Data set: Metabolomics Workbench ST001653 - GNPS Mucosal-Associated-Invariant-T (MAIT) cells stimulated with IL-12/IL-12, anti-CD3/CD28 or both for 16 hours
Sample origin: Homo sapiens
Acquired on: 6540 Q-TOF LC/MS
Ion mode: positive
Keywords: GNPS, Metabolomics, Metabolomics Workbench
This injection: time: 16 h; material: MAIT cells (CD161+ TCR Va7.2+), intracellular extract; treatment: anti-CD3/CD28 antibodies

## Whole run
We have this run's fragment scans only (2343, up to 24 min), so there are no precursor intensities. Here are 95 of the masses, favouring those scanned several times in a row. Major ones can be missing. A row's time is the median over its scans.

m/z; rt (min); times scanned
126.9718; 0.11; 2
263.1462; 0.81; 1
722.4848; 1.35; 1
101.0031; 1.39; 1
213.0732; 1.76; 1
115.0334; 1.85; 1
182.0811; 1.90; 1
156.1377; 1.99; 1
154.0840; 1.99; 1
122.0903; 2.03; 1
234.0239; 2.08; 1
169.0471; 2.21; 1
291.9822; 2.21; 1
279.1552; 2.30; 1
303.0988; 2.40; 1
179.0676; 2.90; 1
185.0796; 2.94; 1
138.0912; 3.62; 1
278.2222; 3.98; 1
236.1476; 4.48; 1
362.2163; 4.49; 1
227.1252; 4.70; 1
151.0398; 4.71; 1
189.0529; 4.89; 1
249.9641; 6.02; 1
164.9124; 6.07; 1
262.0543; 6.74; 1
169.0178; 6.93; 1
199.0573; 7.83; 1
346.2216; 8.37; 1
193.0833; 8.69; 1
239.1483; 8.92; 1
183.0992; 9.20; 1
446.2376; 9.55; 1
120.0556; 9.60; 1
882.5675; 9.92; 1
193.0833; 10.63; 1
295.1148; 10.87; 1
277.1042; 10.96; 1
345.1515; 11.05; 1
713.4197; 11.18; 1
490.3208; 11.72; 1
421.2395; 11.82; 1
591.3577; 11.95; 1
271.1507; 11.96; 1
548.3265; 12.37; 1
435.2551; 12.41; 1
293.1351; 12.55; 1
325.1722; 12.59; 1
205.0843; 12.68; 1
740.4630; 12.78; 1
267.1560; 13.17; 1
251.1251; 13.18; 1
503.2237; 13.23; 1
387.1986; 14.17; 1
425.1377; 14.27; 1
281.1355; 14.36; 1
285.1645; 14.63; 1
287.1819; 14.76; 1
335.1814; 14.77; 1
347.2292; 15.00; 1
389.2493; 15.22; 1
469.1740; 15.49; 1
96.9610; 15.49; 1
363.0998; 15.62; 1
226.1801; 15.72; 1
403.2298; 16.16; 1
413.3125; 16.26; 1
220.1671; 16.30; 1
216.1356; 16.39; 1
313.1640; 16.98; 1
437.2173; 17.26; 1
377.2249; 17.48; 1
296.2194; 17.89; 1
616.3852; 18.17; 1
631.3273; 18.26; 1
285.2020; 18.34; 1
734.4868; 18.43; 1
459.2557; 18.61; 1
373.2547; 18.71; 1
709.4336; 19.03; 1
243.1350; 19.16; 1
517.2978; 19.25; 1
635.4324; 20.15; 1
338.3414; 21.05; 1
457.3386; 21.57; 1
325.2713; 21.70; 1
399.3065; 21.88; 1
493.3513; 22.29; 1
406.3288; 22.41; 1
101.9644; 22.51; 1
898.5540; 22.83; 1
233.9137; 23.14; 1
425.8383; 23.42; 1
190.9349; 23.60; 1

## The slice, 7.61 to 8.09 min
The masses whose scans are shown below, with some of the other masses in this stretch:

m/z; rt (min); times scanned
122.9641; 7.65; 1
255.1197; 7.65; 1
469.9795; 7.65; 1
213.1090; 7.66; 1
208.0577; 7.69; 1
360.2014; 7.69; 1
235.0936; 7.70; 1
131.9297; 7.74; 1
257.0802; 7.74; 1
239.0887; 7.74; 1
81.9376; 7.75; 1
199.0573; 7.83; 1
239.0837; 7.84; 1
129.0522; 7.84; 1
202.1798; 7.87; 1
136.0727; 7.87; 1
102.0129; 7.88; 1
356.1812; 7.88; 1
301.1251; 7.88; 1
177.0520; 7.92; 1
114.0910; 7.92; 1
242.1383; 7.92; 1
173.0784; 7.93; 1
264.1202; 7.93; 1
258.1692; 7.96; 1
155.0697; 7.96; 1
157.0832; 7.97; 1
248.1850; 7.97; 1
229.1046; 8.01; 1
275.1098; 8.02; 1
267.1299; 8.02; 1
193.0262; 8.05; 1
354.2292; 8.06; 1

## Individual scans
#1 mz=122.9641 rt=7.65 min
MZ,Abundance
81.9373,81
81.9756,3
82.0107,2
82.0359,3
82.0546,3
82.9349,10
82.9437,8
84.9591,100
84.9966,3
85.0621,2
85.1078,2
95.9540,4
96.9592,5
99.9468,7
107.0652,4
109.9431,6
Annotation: Reads as inorganic or metal-containing ion.

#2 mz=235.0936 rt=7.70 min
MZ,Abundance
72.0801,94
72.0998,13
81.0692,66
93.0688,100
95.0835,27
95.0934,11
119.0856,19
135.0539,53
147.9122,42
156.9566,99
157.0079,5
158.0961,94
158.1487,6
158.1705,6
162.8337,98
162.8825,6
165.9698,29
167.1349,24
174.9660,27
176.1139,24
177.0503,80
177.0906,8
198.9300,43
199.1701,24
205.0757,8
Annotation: Ion formula probably C11H16NaO4+. Much of the strong signal is not assigned to this ion.

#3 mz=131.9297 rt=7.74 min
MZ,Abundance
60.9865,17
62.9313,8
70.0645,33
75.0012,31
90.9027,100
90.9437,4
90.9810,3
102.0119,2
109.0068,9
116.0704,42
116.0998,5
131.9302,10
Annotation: Reads as inorganic or metal-containing ion. This scan alone may not settle the call.

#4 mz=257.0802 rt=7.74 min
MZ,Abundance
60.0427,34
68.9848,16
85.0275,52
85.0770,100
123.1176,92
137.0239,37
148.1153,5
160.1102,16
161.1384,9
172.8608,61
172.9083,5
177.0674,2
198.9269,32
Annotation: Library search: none. No confident formula. Low-mass fragments fit 85.0275 C4H5O2+.

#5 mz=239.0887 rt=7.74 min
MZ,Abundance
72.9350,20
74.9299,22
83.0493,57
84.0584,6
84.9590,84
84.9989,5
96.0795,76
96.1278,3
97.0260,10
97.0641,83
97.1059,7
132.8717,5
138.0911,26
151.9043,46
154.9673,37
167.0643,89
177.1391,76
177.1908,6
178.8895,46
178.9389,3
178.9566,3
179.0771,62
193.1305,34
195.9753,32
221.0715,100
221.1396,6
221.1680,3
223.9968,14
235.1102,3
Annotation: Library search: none. No confident formula. Low-mass fragments fit 83.0493 C5H7O+.

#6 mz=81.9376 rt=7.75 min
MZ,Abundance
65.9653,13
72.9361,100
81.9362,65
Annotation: Reads as inorganic or metal-containing ion.

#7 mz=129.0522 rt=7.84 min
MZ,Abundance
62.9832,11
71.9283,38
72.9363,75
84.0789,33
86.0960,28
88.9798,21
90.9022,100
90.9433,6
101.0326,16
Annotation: Reads as inorganic or metal-containing ion. This scan alone may not settle the call.

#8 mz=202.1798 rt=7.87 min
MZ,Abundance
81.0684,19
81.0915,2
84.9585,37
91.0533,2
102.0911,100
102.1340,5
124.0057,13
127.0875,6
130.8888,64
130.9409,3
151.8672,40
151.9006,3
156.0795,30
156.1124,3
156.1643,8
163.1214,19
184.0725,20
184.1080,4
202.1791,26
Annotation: Ion formula probably C11H24NO2+. Much of the strong signal is not assigned to this ion.

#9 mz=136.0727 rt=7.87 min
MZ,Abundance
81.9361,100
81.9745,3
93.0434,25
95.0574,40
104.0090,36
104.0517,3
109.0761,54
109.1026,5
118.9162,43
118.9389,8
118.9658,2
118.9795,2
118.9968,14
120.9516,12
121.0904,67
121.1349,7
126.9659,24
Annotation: Ion formula probably C6H11NNaO+. This ion alone may not settle the call. Much of the strong signal is not assigned to this ion.

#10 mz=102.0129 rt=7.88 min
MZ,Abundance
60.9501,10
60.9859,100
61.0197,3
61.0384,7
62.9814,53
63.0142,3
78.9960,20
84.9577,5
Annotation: Reads as inorganic or metal-containing ion. This scan alone may not settle the call.

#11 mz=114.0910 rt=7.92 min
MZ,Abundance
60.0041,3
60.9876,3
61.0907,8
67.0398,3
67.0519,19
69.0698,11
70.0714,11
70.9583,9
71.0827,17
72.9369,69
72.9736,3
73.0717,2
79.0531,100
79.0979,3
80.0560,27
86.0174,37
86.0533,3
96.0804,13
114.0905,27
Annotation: Ion formula C6H12NO+; adduct and structure open. Much of the strong signal is not assigned to this ion.

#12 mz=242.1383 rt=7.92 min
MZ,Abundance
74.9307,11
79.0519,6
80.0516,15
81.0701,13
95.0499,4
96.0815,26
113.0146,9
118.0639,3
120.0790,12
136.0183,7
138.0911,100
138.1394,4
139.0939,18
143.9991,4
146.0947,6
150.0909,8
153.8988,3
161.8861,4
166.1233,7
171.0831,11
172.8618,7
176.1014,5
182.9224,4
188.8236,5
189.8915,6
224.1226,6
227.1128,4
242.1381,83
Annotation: Ion formula C12H20NO4+; adduct and structure open.
Peaks: 242.1381 C12H20NO4+ precursor; 150.0909 C9H12NO+ (C3H8O3 lost); 138.0911 C8H12NO+ (C4H8O3 lost); 96.0815 C6H10N+ (C6H10O4 lost); 81.0701 C6H9+ (C6H11NO4 lost)

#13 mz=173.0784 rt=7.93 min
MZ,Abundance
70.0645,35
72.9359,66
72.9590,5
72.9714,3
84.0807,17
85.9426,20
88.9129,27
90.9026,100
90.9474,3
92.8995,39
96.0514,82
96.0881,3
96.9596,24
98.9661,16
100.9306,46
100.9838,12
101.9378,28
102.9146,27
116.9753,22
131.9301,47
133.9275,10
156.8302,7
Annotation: Reads as inorganic or metal-containing ion. This scan alone may not settle the call.

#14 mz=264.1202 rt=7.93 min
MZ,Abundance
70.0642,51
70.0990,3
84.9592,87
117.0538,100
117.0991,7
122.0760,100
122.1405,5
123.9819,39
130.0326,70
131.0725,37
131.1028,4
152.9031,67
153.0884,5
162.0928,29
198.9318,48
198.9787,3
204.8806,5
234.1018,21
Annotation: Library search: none. No confident formula. Low-mass fragments fit 117.0538 C5H9O3+, 70.0642 C4H8N+. Commonly read as 70.0642 (proline immonium), though other structures fit.

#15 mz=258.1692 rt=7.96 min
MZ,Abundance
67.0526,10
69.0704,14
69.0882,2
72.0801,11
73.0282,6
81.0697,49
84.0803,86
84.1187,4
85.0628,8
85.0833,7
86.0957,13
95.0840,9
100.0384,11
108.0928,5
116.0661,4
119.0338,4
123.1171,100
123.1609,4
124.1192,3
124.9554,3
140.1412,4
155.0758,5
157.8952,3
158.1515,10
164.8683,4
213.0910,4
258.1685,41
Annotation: Ion C13H24NO4+, likely [M+H]+ of C13H23NO4; structure open.
Peaks: 258.1685 C13H24NO4+ precursor; 123.1171 C9H15+ (C4H9NO4 lost); 100.0384 C4H6NO2+ (C9H18O2 lost); 86.0957 C5H12N+ (C8H12O4 lost); 84.0803 C5H10N+ (C8H14O4 lost); 81.0697 C6H9+ (C7H15NO4 lost); 73.0282 C3H5O2+ (C10H19NO2 lost); 72.0801 C4H10N+ (C9H14O4 lost); 69.0704 C5H9+ (C8H15NO4 lost)
Ranked candidates for C13H23NO4 [M+H]+: 0.49 4-oxo-4-(2,2,6,6-tetramethylpiperidin-4-yl)oxybutanoic acid, CC1(C)CC(OC(=O)CCC(=O)O)CC(C)(C)N1; 0.51 not listed

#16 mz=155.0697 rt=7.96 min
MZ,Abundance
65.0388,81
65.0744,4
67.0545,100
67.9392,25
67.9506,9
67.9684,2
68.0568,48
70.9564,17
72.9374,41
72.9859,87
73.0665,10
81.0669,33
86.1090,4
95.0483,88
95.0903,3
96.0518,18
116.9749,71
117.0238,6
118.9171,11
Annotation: Ion C8H11O3+, likely [M+H]+ of C8H10O3; structure open. Much of the strong signal is not assigned to this ion.

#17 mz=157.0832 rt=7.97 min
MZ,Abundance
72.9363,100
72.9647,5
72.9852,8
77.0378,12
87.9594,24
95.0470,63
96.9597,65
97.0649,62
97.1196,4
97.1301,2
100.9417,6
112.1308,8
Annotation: Reads as inorganic or metal-containing ion. This scan alone may not settle the call.

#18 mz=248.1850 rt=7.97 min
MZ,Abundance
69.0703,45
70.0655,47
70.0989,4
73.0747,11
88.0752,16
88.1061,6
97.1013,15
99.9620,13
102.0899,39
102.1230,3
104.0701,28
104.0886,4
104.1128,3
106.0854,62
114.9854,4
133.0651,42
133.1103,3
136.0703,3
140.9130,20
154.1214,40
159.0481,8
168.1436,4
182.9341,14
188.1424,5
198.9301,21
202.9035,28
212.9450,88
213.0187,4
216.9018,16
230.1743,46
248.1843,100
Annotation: Ion C12H26NO4+, likely [M+H]+ of C12H25NO4; structure open.
Peaks: 248.1843 C12H26NO4+ precursor; 230.1743 C12H24NO3+ (H2O lost); 154.1214 C9H16NO+; 133.0651 C9H9O+; 106.0854 C4H12NO2+ (C8H14O2 lost); 104.0701 C4H10NO2+ (C8H16O2 lost); 97.1013 C7H13+ (C5H13NO4 lost); 88.0752 C4H10NO+ (C8H16O3 lost); 70.0655 C4H8N+ (C8H18O4 lost); 69.0703 C5H9+ (C7H17NO4 lost)

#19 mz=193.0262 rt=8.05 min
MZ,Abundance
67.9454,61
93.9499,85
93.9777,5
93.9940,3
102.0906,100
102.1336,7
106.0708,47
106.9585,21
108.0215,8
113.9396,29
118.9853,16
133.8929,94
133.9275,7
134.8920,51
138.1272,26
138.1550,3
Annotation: Reads as inorganic or metal-containing ion.

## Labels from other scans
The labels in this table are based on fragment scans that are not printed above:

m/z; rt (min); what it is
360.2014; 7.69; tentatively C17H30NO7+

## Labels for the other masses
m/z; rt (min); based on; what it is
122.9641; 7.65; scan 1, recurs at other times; probably an inorganic or metal-containing ion (perhaps background, or a peak's tail)
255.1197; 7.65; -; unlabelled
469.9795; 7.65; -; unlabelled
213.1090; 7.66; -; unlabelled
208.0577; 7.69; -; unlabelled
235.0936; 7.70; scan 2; tentatively C11H16NaO4+ (the spectrum may be mixed)
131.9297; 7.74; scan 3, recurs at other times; probably an inorganic or metal-containing ion (perhaps background, or a peak's tail)
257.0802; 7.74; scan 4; unlabelled
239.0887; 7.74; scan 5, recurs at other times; unlabelled (perhaps background, or a peak's tail)
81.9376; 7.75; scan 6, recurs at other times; probably an inorganic or metal-containing ion (perhaps background, or a peak's tail)
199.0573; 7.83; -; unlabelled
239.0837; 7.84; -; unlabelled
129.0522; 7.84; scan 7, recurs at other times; probably an inorganic or metal-containing ion (perhaps background, or a peak's tail)
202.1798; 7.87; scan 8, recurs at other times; tentatively C11H24NO2+ (the spectrum may be mixed) (perhaps background, or a peak's tail)
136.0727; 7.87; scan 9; tentatively C6H11NNaO+ (the spectrum may be mixed)
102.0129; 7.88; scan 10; probably an inorganic or metal-containing ion
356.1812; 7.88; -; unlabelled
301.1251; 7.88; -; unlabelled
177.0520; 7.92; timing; probably [M+Na]+ of the molecule that gives 155.0697 (C8H10O3)
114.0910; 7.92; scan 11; probably C6H12NO+ (the spectrum may be mixed)
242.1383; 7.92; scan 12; C12H20NO4+
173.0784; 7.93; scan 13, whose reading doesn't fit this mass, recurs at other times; unlabelled (perhaps background, or a peak's tail)
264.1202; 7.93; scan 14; unlabelled
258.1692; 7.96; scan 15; probably C13H23NO4 [M+H]+
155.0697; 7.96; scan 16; probably C8H10O3 [M+H]+ (the spectrum may be mixed)
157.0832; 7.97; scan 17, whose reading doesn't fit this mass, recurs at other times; unlabelled (perhaps background, or a peak's tail)
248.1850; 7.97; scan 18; probably C12H25NO4 [M+H]+
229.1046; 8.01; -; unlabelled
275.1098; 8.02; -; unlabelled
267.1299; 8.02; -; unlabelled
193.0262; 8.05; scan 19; probably an inorganic or metal-containing ion
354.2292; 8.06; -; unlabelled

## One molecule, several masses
- At 7.96 min, 2 masses probably come from one molecule, C8H10O3: 155.0697 [M+H]+ and 177.0520 [M+Na]+.